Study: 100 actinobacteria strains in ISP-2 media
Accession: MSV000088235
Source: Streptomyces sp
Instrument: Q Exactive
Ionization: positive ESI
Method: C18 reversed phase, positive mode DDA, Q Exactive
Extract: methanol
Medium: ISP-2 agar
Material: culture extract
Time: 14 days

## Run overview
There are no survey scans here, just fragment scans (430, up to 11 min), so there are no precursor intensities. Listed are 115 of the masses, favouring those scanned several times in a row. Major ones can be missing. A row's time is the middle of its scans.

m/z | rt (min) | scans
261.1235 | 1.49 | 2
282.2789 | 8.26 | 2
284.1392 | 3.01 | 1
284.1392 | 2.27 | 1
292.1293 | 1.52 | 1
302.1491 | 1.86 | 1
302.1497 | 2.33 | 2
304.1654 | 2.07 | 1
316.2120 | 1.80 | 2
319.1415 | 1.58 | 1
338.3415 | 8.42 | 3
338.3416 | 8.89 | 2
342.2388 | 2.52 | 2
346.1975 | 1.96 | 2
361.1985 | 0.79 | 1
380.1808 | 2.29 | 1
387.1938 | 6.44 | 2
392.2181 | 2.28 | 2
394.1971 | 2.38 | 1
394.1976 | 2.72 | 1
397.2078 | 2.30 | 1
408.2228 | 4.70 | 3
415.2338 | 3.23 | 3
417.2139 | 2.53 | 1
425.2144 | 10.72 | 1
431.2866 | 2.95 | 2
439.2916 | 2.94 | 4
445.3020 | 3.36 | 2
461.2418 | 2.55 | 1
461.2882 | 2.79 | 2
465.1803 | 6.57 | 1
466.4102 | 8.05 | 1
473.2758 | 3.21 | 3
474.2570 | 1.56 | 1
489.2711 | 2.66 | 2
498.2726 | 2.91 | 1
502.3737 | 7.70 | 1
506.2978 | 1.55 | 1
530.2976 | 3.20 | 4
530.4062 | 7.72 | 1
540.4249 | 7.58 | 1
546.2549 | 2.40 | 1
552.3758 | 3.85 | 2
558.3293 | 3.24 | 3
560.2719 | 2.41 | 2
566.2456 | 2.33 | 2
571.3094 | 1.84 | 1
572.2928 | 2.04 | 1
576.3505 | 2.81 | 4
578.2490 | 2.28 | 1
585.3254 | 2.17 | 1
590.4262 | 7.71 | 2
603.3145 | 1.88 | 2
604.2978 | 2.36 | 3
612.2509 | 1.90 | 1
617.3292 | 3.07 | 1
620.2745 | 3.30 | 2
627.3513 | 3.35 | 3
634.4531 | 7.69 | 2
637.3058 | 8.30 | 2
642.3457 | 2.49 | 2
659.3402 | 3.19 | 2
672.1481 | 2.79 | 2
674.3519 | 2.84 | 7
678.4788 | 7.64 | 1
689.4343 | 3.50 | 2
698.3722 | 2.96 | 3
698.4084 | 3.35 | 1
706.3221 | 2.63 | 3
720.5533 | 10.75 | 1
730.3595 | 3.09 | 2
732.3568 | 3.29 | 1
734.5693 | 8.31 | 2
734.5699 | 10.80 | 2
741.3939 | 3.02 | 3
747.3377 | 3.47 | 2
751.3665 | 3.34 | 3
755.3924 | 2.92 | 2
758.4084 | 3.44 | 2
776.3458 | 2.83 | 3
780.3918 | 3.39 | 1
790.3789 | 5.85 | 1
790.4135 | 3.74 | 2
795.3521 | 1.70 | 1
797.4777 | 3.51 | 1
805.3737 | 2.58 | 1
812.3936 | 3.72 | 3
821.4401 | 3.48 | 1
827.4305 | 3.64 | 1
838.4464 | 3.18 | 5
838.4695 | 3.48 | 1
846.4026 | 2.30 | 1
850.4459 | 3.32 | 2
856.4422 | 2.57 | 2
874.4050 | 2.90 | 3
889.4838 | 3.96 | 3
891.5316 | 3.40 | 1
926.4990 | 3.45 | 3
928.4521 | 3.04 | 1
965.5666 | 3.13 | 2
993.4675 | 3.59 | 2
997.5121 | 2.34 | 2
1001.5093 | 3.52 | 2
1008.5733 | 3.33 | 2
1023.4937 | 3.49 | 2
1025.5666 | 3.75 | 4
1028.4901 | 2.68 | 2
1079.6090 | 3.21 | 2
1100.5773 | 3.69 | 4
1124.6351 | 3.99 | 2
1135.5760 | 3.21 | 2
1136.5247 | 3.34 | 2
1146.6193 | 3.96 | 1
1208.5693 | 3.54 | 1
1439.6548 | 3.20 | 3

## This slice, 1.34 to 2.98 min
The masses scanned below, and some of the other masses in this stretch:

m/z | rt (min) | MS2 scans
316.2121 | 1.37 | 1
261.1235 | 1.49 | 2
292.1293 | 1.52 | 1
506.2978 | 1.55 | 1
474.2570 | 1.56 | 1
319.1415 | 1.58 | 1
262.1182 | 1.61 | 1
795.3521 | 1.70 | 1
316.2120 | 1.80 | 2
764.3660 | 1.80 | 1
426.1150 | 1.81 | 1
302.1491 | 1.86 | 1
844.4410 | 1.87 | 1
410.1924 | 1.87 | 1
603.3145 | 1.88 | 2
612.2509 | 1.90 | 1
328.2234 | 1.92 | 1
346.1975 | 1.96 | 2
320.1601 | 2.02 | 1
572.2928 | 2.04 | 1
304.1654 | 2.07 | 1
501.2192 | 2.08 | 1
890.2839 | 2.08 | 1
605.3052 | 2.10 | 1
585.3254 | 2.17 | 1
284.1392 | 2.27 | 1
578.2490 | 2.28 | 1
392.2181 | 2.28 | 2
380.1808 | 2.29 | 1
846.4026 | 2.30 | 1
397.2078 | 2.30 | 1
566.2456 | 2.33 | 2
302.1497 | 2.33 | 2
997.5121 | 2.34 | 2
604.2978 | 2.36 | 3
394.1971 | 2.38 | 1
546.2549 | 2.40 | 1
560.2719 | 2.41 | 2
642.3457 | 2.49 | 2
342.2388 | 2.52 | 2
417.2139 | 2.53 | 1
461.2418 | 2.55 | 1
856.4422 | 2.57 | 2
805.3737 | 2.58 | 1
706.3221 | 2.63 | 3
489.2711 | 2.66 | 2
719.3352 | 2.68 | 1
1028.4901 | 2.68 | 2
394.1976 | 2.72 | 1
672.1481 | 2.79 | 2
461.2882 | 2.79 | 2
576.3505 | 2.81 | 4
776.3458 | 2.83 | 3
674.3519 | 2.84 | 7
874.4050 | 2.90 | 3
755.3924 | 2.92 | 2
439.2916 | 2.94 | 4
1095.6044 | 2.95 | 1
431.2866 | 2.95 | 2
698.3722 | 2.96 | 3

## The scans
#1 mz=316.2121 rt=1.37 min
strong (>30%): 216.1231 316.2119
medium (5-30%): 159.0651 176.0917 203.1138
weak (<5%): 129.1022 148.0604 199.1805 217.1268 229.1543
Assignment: [M+H]+ of C16H29NO5; best candidate, uncertain: COC(=O)CCC(=O)OCCN1C(C)(C)CC(O)CC1(C)C. (p = 0.62).
Structure candidates for C16H29NO5 [M+H]+, most likely first:
- COC(=O)CCC(=O)OCCN1C(C)(C)CC(O)CC1(C)C 0.62
- C=C(CC(=O)OC)OOCCN1C(C)(C)CC(O)CC1(C)C 0.06
- COC(=O)CCC(=O)OCCN1C(C)(C)CCC(O)C1(C)C 0.03
- not listed 0.29
Peaks:
- 316.2119 C16H30NO5+ (precursor)
- 216.1231 C10H18NO4+
- 176.0917 C7H14NO4+
- 159.0651 C7H11O4+

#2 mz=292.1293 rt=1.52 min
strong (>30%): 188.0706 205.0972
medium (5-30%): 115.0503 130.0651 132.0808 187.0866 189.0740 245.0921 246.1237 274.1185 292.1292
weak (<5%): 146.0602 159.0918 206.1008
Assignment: [M+H]+ of C14H17N3O4; probably NC(CO)C(=O)NC(Cc1c[nH]c2ccccc12)C(=O)O or a near isomer. (p = 0.71).
Peaks:
- 292.1292 C14H18N3O4+ (precursor)
- 274.1185 C14H16N3O3+ (loss of H2O)
- 246.1237 C13H16N3O2+ (loss of CH2O2)
- 245.0921 C13H13N2O3+ (loss of CH5NO)
- 205.0972 C11H13N2O2+ (loss of C3H5NO2)
- 188.0706 C11H10NO2+
- 187.0866 C11H11N2O+
- 159.0918 C10H11N2+
- 132.0808 C9H10N+
- 130.0651 C9H8N+
- 115.0503 C4H7N2O2+

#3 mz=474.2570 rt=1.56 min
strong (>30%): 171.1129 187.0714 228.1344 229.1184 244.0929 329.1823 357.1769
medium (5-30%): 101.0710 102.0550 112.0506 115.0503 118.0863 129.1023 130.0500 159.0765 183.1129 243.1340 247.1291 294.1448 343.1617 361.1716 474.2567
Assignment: Tentative composition C20H36N5O8+. (p = 0.80).
Peaks:
- 474.2567 C20H36N5O8+ (precursor)
- 361.1716 C14H25N4O7+
- 357.1769 C15H25N4O6+
- 343.1617 C14H23N4O6+
- 329.1823 C14H25N4O5+
- 294.1448 C14H20N3O4+
- 247.1291 C10H19N2O5+
- 244.0929 C9H14N3O5+
- 243.1340 C11H19N2O4+
- 229.1184 C10H17N2O4+
- 228.1344 C10H18N3O3+
- 187.0714 C7H11N2O4+
- 183.1129 C9H15N2O2+
- 171.1129 C8H15N2O2+
- 159.0765 C6H11N2O3+
- 130.0500 C5H8NO3+
- 118.0863 C5H12NO2+
- 115.0503 C4H7N2O2+
- 112.0506 C4H6N3O+
- 102.0550 C4H8NO2+
- 101.0710 C4H9N2O+

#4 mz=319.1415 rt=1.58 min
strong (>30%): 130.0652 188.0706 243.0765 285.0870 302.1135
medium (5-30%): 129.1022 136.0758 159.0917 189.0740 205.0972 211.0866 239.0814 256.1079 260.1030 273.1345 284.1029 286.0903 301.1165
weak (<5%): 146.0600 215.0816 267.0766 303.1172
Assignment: Tentatively Asn-Trp, NC(=O)CC(N)C(=O)NC(Cc1c[nH]c2ccccc12)C(=O)O or a related isomer (C15H18N4O4, [M+H]+). (p = 0.53).
Peaks:
- 302.1135 C15H16N3O4+ (loss of NH3)
- 284.1029 C15H14N3O3+ (loss of H2O + NH3)
- 273.1345 C14H17N4O2+ (loss of CH2O2)
- 260.1030 C13H14N3O3+ (loss of C2H5NO)
- 256.1079 C14H14N3O2+ (loss of CH5NO2)
- 243.0765 C13H11N2O3+ (loss of C2H8N2O)
- 239.0814 C14H11N2O2+
- 215.0816 C12H11N2O2+
- 211.0866 C13H11N2O+
- 205.0972 C11H13N2O2+
- 188.0706 C11H10NO2+
- 159.0917 C10H11N2+
- 146.0600 C9H8NO+
- 136.0758 C8H10NO+
- 130.0652 C9H8N+

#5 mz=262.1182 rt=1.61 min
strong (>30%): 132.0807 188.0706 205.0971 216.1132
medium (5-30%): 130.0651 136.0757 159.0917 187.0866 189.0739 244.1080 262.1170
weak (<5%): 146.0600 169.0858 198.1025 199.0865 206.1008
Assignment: Tentatively Glycyl-tryptophan, NCC(=O)NC(Cc1c[nH]c2ccccc12)C(=O)O or a related isomer (C13H15N3O3, [M+H]+). (p = 0.67).
Peaks:
- 262.1170 C13H16N3O3+ (precursor)
- 244.1080 C13H14N3O2+ (loss of H2O)
- 216.1132 C12H14N3O+ (loss of CH2O2)
- 205.0971 C11H13N2O2+ (loss of C2H3NO)
- 199.0865 C12H11N2O+ (loss of CH5NO2)
- 198.1025 C12H12N3+ (loss of CH2O2 + H2O)
- 188.0706 C11H10NO2+ (loss of C2H6N2O)
- 187.0866 C11H11N2O+ (loss of C2H5NO2)
- 159.0917 C10H11N2+
- 146.0600 C9H8NO+
- 136.0757 C8H10NO+
- 132.0807 C9H10N+
- 130.0651 C9H8N+

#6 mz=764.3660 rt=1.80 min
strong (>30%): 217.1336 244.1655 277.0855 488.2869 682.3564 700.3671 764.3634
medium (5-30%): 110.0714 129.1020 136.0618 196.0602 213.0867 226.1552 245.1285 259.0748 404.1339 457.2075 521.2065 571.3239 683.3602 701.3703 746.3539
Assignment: Ion C35H54N7O10S+, likely [M+H]+ of C35H53N7O10S; structure open. This scan alone may not settle the call. (p = 0.86).
Structure candidates for C35H53N7O10S [M+H]+, most likely first:
- CS(=O)CCC(NC(=O)C(N)CCC(=O)O)C(=O)N1CCCC1C(=O)NC(Cc1ccccc1)C(=O)N1CCCC1C(=O)NC(CCCCN)C(=O)O (in silico) 0.19
- not listed 0.81
Peaks:
- 764.3634 C35H54N7O10S+ (precursor)
- 746.3539 C35H52N7O9S+ (loss of H2O)
- 521.2065 C24H33N4O7S+
- 245.1285 C14H17N2O2+
- 244.1655 C11H22N3O3+
- 226.1552 C11H20N3O2+
- 217.1336 C13H17N2O+
- 213.0867 C9H13N2O4+
- 136.0618 C5H6N5+
- 110.0714 C5H8N3+

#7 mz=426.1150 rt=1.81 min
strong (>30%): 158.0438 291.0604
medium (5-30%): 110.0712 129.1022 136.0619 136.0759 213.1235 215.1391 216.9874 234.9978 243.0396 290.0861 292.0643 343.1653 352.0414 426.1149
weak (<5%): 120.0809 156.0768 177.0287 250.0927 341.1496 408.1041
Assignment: Ion C14H22N5NaO7P+, likely [M+Na]+ of C14H22N5O7P; structure open. (p = 0.97). Class: Purine nucleotides.
Peaks:
- 426.1149 C14H22N5NaO7P+ (precursor)
- 352.0414 C10H12N5NaO6P+ (loss of C4H10O)
- 136.0759 C8H10NO+
- 136.0619 C5H6N5+
- 120.0809 C8H10N+
- 110.0712 C5H8N3+

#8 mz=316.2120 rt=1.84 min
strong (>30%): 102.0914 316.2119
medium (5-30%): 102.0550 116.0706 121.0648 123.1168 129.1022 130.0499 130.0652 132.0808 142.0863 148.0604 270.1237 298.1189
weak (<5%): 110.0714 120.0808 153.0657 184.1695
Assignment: Tentative composition C16H30NO5+. (p = 0.84).
Structure candidates for C16H29NO5 [M+H]+, most likely first:
- CC1(C)CC(OC(=O)CCCC(=O)O)CC(C)(C)N1CCO (in silico) 0.12
- not listed 0.88
Peaks:
- 316.2119 C16H30NO5+ (precursor)
- 148.0604 C5H10NO4+
- 142.0863 C7H12NO2+
- 132.0808 C9H10N+
- 130.0652 C9H8N+
- 130.0499 C5H8NO3+
- 123.1168 C9H15+
- 121.0648 C8H9O+
- 120.0808 C8H10N+
- 116.0706 C5H10NO2+
- 102.0914 C5H12NO+
- 102.0550 C4H8NO2+

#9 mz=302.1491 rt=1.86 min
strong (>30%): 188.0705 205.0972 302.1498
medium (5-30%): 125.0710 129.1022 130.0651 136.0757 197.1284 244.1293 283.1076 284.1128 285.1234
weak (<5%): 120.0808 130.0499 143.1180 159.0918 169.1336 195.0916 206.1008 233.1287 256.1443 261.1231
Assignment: Tentatively prolyltryptophan, O=C(O)C(Cc1c[nH]c2ccccc12)NC(=O)C1CCCN1 or a related isomer (C16H19N3O3, [M+H]+). (p = 0.57).
Peaks:
- 302.1498 C16H20N3O3+ (precursor)
- 285.1234 C16H17N2O3+ (loss of NH3)
- 261.1231 C14H17N2O3+ (loss of C2H3N)
- 256.1443 C15H18N3O+ (loss of CH2O2)
- 233.1287 C13H17N2O2+ (loss of C3H3NO)
- 205.0972 C11H13N2O2+ (loss of C5H7NO)
- 197.1284 C10H17N2O2+
- 195.0916 C13H11N2+
- 188.0705 C11H10NO2+
- 159.0918 C10H11N2+
- 143.1180 C7H15N2O+
- 136.0757 C8H10NO+
- 130.0651 C9H8N+
- 130.0499 C5H8NO3+
- 125.0710 C6H9N2O+
- 120.0808 C8H10N+

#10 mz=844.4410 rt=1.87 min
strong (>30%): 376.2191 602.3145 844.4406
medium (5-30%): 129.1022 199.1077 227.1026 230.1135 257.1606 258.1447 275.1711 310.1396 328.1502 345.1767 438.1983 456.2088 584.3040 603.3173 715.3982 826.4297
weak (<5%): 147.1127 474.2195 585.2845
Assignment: Tentative composition C36H62N9O14+. (p = 0.68).
Peaks:
- 844.4406 C36H62N9O14+ (precursor)
- 826.4297 C36H60N9O13+ (loss of H2O)
- 715.3982 C31H55N8O11+
- 275.1711 C11H23N4O4+
- 258.1447 C11H20N3O4+
- 257.1606 C11H21N4O3+
- 230.1135 C9H16N3O4+
- 227.1026 C10H15N2O4+
- 199.1077 C9H15N2O3+
- 147.1127 C6H15N2O2+

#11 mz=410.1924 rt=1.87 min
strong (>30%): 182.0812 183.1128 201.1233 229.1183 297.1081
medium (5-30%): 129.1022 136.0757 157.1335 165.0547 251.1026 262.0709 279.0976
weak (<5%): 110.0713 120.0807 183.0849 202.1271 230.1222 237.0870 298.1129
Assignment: Tentatively Ile-Asp-Tyr, CCC(C)C(N)C(=O)NC(CC(=O)O)C(=O)NC(Cc1ccc(O)cc1)C(=O)O or a related isomer (C19H27N3O7, [M+H]+). (p = 0.51).
Peaks:
- 297.1081 C13H17N2O6+
- 279.0976 C13H15N2O5+
- 262.0709 C13H12NO5+
- 251.1026 C12H15N2O4+
- 237.0870 C11H13N2O4+
- 229.1183 C10H17N2O4+
- 201.1233 C9H17N2O3+
- 183.1128 C9H15N2O2+
- 182.0812 C9H12NO3+
- 165.0547 C9H9O3+
- 157.1335 C8H17N2O+
- 136.0757 C8H10NO+
- 120.0807 C8H10N+
- 110.0713 C5H8N3+

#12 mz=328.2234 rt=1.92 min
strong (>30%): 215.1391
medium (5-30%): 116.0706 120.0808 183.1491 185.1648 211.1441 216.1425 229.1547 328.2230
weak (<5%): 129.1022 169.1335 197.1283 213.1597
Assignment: Ion C16H30N3O4+, likely [M+H]+ of C16H29N3O4; structure open. (p = 0.97).
Structure candidates for C16H29N3O4 [M+H]+, most likely first:
- Ile-Pro-Val, CCC(C)C(N)C(=O)N1CCCC1C(=O)NC(C(=O)O)C(C)C 0.28
- Leu-Pro-Val, CC(C)CC(N)C(=O)N1CCCC1C(=O)NC(C(=O)O)C(C)C 0.14
- Diprotin B, CC(C)CC(NC(=O)C1CCCN1C(=O)C(N)C(C)C)C(=O)O 0.08
- CCC(C)C(NC(=O)C1CCCN1C(=O)C(N)C(C)C)C(=O)O 0.06
- not listed 0.44
Peaks:
- 328.2230 C16H30N3O4+ (precursor)
- 229.1547 C11H21N2O3+ (loss of C5H9NO)
- 215.1391 C10H19N2O3+
- 213.1597 C11H21N2O2+
- 211.1441 C11H19N2O2+
- 185.1648 C10H21N2O+
- 183.1491 C10H19N2O+
- 169.1335 C9H17N2O+
- 120.0808 C8H10N+
- 116.0706 C5H10NO2+

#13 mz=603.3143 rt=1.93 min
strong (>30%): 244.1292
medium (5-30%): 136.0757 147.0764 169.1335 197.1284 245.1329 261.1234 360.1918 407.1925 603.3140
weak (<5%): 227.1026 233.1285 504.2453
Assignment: [M+H]+ of C29H42N6O8; probably CC(C)C(N)C(=O)N1CCCC1C(=O)NC(Cc1ccc(O)cc1)C(=O)N1CCCC1C(=O)NC(CCC(N)=O)C(=O)O or a near isomer. (p = 0.77).
Peaks:
- 603.3140 C29H43N6O8+ (precursor)
- 504.2453 C24H34N5O7+ (loss of C5H9NO)
- 407.1925 C19H27N4O6+
- 360.1918 C19H26N3O4+
- 261.1234 C14H17N2O3+
- 244.1292 C10H18N3O4+
- 197.1284 C10H17N2O2+
- 169.1335 C9H17N2O+
- 147.0764 C5H11N2O3+
- 136.0757 C8H10NO+

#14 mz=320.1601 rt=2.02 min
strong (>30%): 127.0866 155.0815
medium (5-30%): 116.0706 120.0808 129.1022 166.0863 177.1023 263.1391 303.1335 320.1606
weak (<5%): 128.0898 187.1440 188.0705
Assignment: [M+H]+ of C16H21N3O4; probably Gly-Pro-Phe, NCC(=O)N1CCCC1C(=O)NC(Cc1ccccc1)C(=O)O or a near isomer. (p = 0.74). Class: Polypeptides.
Peaks:
- 320.1606 C16H22N3O4+ (precursor)
- 303.1335 C16H19N2O4+ (loss of NH3)
- 263.1391 C14H19N2O3+ (loss of C2H3NO)
- 188.0705 C11H10NO2+
- 177.1023 C10H13N2O+
- 166.0863 C9H12NO2+
- 155.0815 C7H11N2O2+
- 127.0866 C6H11N2O+
- 120.0808 C8H10N+
- 116.0706 C5H10NO2+

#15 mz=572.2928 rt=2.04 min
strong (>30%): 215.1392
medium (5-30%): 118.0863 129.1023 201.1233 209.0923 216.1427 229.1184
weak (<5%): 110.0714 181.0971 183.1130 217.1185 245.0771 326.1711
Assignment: Ion C25H42N5O10+, likely [M+H]+ of C25H41N5O10; structure open. (p = 0.89).
Peaks:
- 229.1184 C10H17N2O4+
- 217.1185 C9H17N2O4+
- 215.1392 C10H19N2O3+
- 209.0923 C10H13N2O3+
- 201.1233 C9H17N2O3+
- 118.0863 C5H12NO2+
- 110.0714 C5H8N3+

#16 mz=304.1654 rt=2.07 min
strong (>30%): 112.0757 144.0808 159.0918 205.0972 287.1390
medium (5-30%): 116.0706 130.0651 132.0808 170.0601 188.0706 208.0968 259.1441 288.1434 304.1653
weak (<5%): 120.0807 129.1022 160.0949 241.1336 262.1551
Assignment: Tentatively tryptophylvaline, CC(C)C(NC(=O)C(N)Cc1c[nH]c2ccccc12)C(=O)O or a related isomer (C16H21N3O3, [M+H]+). (p = 0.55).
Peaks:
- 304.1653 C16H22N3O3+ (precursor)
- 287.1390 C16H19N2O3+ (loss of NH3)
- 259.1441 C15H19N2O2+ (loss of CH3NO)
- 241.1336 C15H17N2O+ (loss of CH5NO2)
- 208.0968 C11H14NO3+ (loss of C5H8N2)
- 205.0972 C11H13N2O2+ (loss of C5H9NO)
- 188.0706 C11H10NO2+
- 170.0601 C11H8NO+
- 159.0918 C10H11N2+
- 144.0808 C10H10N+
- 132.0808 C9H10N+
- 130.0651 C9H8N+
- 120.0807 C8H10N+
- 116.0706 C5H10NO2+
- 112.0757 C6H10NO+

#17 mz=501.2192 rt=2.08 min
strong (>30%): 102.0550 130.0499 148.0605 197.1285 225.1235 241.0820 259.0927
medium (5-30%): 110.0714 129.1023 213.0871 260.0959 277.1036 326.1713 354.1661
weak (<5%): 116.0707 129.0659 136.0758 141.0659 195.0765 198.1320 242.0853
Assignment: Ion C21H33N4O10+, likely [M+H]+ of C21H32N4O10; structure open. (p = 0.88).
Structure candidates for C21H32N4O10 [M+H]+, most likely first:
- CC(C)CC(NC(=O)C1CCC(=O)N1)C(=O)NC(CCC(=O)O)C(=O)NC(CCC(=O)O)C(=O)O (in silico) 0.08
- CCC(C)C(NC(=O)C1CCC(=O)N1)C(=O)NC(CCC(=O)O)C(=O)NC(CCC(=O)O)C(=O)O (in silico) 0.07
- not listed 0.85
Peaks:
- 354.1661 C16H24N3O6+
- 326.1713 C15H24N3O5+
- 277.1036 C10H17N2O7+
- 259.0927 C10H15N2O6+
- 241.0820 C10H13N2O5+
- 225.1235 C11H17N2O3+
- 213.0871 C9H13N2O4+
- 197.1285 C10H17N2O2+
- 195.0765 C9H11N2O3+
- 148.0605 C5H10NO4+
- 130.0499 C5H8NO3+
- 110.0714 C5H8N3+
- 102.0550 C4H8NO2+

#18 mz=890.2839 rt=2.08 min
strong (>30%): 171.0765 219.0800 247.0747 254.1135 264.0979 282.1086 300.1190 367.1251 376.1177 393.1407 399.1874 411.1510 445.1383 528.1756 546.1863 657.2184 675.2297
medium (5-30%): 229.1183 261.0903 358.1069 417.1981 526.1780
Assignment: Small ions: 171.0765 C7H11N2O3+.

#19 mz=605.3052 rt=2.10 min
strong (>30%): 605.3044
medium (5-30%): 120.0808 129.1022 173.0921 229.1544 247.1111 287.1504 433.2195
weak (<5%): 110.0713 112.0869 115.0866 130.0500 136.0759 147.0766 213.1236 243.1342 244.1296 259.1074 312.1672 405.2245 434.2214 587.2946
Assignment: Ion C27H41N8O8+, likely [M+H]+ of C27H40N8O8; structure open. (p = 0.81).
Peaks:
- 605.3044 C27H41N8O8+ (precursor)
- 587.2946 C27H39N8O7+ (loss of H2O)
- 433.2195 C20H29N6O5+
- 312.1672 C13H22N5O4+
- 259.1074 C14H15N2O3+
- 229.1544 C11H21N2O3+
- 213.1236 C10H17N2O3+
- 173.0921 C7H13N2O3+
- 147.0766 C5H11N2O3+
- 136.0759 C8H10NO+
- 130.0500 C5H8NO3+
- 120.0808 C8H10N+
- 115.0866 C5H11N2O+
- 112.0869 C5H10N3+
- 110.0713 C5H8N3+

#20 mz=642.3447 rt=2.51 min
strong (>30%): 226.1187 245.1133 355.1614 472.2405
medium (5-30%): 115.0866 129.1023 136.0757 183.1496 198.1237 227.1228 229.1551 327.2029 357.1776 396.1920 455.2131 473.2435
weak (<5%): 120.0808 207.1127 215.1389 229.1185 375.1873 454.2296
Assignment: Ion C28H48N7O10+, likely [M+H]+ of C28H47N7O10; structure open. (p = 0.90). Class: Polypeptides. This scan alone may not settle the call.
Peaks:
- 472.2405 C20H34N5O8+
- 455.2131 C20H31N4O8+
- 375.1873 C15H27N4O7+
- 357.1776 C15H25N4O6+
- 229.1551 C11H21N2O3+
- 226.1187 C10H16N3O3+
- 215.1389 C10H19N2O3+
- 207.1127 C11H15N2O2+
- 198.1237 C9H16N3O2+
- 183.1496 C10H19N2O+
- 136.0757 C8H10NO+
- 120.0808 C8H10N+
- 115.0866 C5H11N2O+

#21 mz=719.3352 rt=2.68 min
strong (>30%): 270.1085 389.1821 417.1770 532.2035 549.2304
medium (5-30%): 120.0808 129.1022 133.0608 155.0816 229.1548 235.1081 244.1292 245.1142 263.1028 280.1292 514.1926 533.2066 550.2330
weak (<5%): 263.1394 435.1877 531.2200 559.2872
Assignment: Small ions: 155.0816 C7H11N2O2+, 120.0808 C8H10N+. Tentative formulas, best first: C31H51N4O15+, score 0.10.

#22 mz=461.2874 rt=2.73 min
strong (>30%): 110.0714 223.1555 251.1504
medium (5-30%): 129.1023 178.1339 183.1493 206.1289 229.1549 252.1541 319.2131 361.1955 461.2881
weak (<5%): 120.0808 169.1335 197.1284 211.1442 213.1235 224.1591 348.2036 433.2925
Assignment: Tentative composition C23H37N6O4+. (p = 0.57).
Peaks:
- 461.2881 C23H37N6O4+ (precursor)
- 433.2925 C22H37N6O3+ (loss of CO)
- 348.2036 C17H26N5O3+
- 319.2131 C17H27N4O2+
- 251.1504 C12H19N4O2+
- 229.1549 C11H21N2O3+
- 223.1555 C11H19N4O+
- 213.1235 C10H17N2O3+
- 211.1442 C11H19N2O2+
- 206.1289 C11H16N3O+
- 183.1493 C10H19N2O+
- 178.1339 C10H16N3+
- 110.0714 C5H8N3+

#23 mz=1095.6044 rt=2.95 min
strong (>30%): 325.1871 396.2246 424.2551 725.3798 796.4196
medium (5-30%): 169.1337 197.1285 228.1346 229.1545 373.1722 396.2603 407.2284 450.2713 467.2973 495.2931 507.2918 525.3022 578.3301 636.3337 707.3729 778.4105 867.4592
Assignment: Small ions: 169.1337 C9H17N2O+.

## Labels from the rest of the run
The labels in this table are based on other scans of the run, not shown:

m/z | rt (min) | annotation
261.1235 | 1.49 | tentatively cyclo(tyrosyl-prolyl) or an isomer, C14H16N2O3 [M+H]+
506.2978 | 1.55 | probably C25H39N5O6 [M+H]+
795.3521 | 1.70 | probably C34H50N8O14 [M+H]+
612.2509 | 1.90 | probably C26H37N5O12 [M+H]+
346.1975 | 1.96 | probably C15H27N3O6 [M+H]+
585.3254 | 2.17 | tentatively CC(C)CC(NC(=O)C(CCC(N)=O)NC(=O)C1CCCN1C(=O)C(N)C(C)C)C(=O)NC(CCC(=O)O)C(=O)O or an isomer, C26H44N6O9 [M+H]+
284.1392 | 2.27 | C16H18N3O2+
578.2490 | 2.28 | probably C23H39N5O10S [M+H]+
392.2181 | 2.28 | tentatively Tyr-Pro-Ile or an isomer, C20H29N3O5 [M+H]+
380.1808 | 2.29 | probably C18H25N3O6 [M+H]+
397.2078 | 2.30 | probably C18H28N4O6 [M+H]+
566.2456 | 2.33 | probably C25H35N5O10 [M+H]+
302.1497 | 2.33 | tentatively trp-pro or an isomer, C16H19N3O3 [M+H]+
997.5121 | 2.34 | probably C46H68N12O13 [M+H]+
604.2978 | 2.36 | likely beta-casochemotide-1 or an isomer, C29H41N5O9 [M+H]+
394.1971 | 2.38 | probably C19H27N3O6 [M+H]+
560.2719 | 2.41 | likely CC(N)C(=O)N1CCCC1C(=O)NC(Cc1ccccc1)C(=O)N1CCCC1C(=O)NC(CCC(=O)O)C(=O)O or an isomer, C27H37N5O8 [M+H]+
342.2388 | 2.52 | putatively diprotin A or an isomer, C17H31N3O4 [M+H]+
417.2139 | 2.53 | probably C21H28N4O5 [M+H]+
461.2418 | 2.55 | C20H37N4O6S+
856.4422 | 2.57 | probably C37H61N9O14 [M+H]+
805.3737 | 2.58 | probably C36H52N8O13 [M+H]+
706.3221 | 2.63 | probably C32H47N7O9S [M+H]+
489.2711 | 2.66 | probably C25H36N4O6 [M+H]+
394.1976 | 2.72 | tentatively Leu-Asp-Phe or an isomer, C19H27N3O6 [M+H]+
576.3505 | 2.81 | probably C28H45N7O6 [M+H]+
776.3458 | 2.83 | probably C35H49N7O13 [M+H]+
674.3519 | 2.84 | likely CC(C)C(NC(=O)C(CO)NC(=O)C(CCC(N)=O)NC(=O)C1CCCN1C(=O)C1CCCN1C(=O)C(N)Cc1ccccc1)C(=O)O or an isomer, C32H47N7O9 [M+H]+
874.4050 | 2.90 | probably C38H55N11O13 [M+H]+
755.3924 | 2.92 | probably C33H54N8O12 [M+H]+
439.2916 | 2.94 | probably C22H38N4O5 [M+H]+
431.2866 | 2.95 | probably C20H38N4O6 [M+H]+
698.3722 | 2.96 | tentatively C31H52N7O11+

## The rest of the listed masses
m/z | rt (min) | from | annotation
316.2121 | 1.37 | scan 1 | tentatively COC(=O)CCC(=O)OCCN1C(C)(C)CC(O)CC1(C)C, C16H29NO5 [M+H]+, usually a lab contaminant
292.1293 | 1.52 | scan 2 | likely NC(CO)C(=O)NC(Cc1c[nH]c2ccccc12)C(=O)O or an isomer, C14H17N3O4 [M+H]+
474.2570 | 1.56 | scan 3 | tentatively C20H36N5O8+
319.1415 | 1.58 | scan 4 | tentatively Asn-Trp or an isomer, C15H18N4O4 [M+H]+
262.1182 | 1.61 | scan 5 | tentatively Glycyl-tryptophan or an isomer, C13H15N3O3 [M+H]+
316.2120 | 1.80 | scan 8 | tentatively C16H30NO5+
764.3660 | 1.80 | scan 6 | probably C35H53N7O10S [M+H]+
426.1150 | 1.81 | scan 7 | probably C14H22N5O7P [M+Na]+
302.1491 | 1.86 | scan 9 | tentatively prolyltryptophan or an isomer, C16H19N3O3 [M+H]+
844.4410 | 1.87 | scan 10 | tentatively C36H62N9O14+
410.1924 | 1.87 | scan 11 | tentatively Ile-Asp-Tyr or an isomer, C19H27N3O7 [M+H]+
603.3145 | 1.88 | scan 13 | likely CC(C)C(N)C(=O)N1CCCC1C(=O)NC(Cc1ccc(O)cc1)C(=O)N1CCCC1C(=O)NC(CCC(N)=O)C(=O)O or an isomer, C29H42N6O8 [M+H]+
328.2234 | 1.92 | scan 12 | probably C16H29N3O4 [M+H]+
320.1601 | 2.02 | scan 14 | likely Gly-Pro-Phe or an isomer, C16H21N3O4 [M+H]+
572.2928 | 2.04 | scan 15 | probably C25H41N5O10 [M+H]+
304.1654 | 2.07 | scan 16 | tentatively tryptophylvaline or an isomer, C16H21N3O3 [M+H]+
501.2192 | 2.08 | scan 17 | probably C21H32N4O10 [M+H]+
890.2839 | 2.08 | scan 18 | no label
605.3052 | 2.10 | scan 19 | probably C27H40N8O8 [M+H]+
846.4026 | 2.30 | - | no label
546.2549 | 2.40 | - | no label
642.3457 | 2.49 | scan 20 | probably C28H47N7O10 [M+H]+
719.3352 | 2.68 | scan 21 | no label
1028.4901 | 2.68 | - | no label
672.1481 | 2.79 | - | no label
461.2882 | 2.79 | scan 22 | tentatively C23H37N6O4+
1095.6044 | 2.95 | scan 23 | no label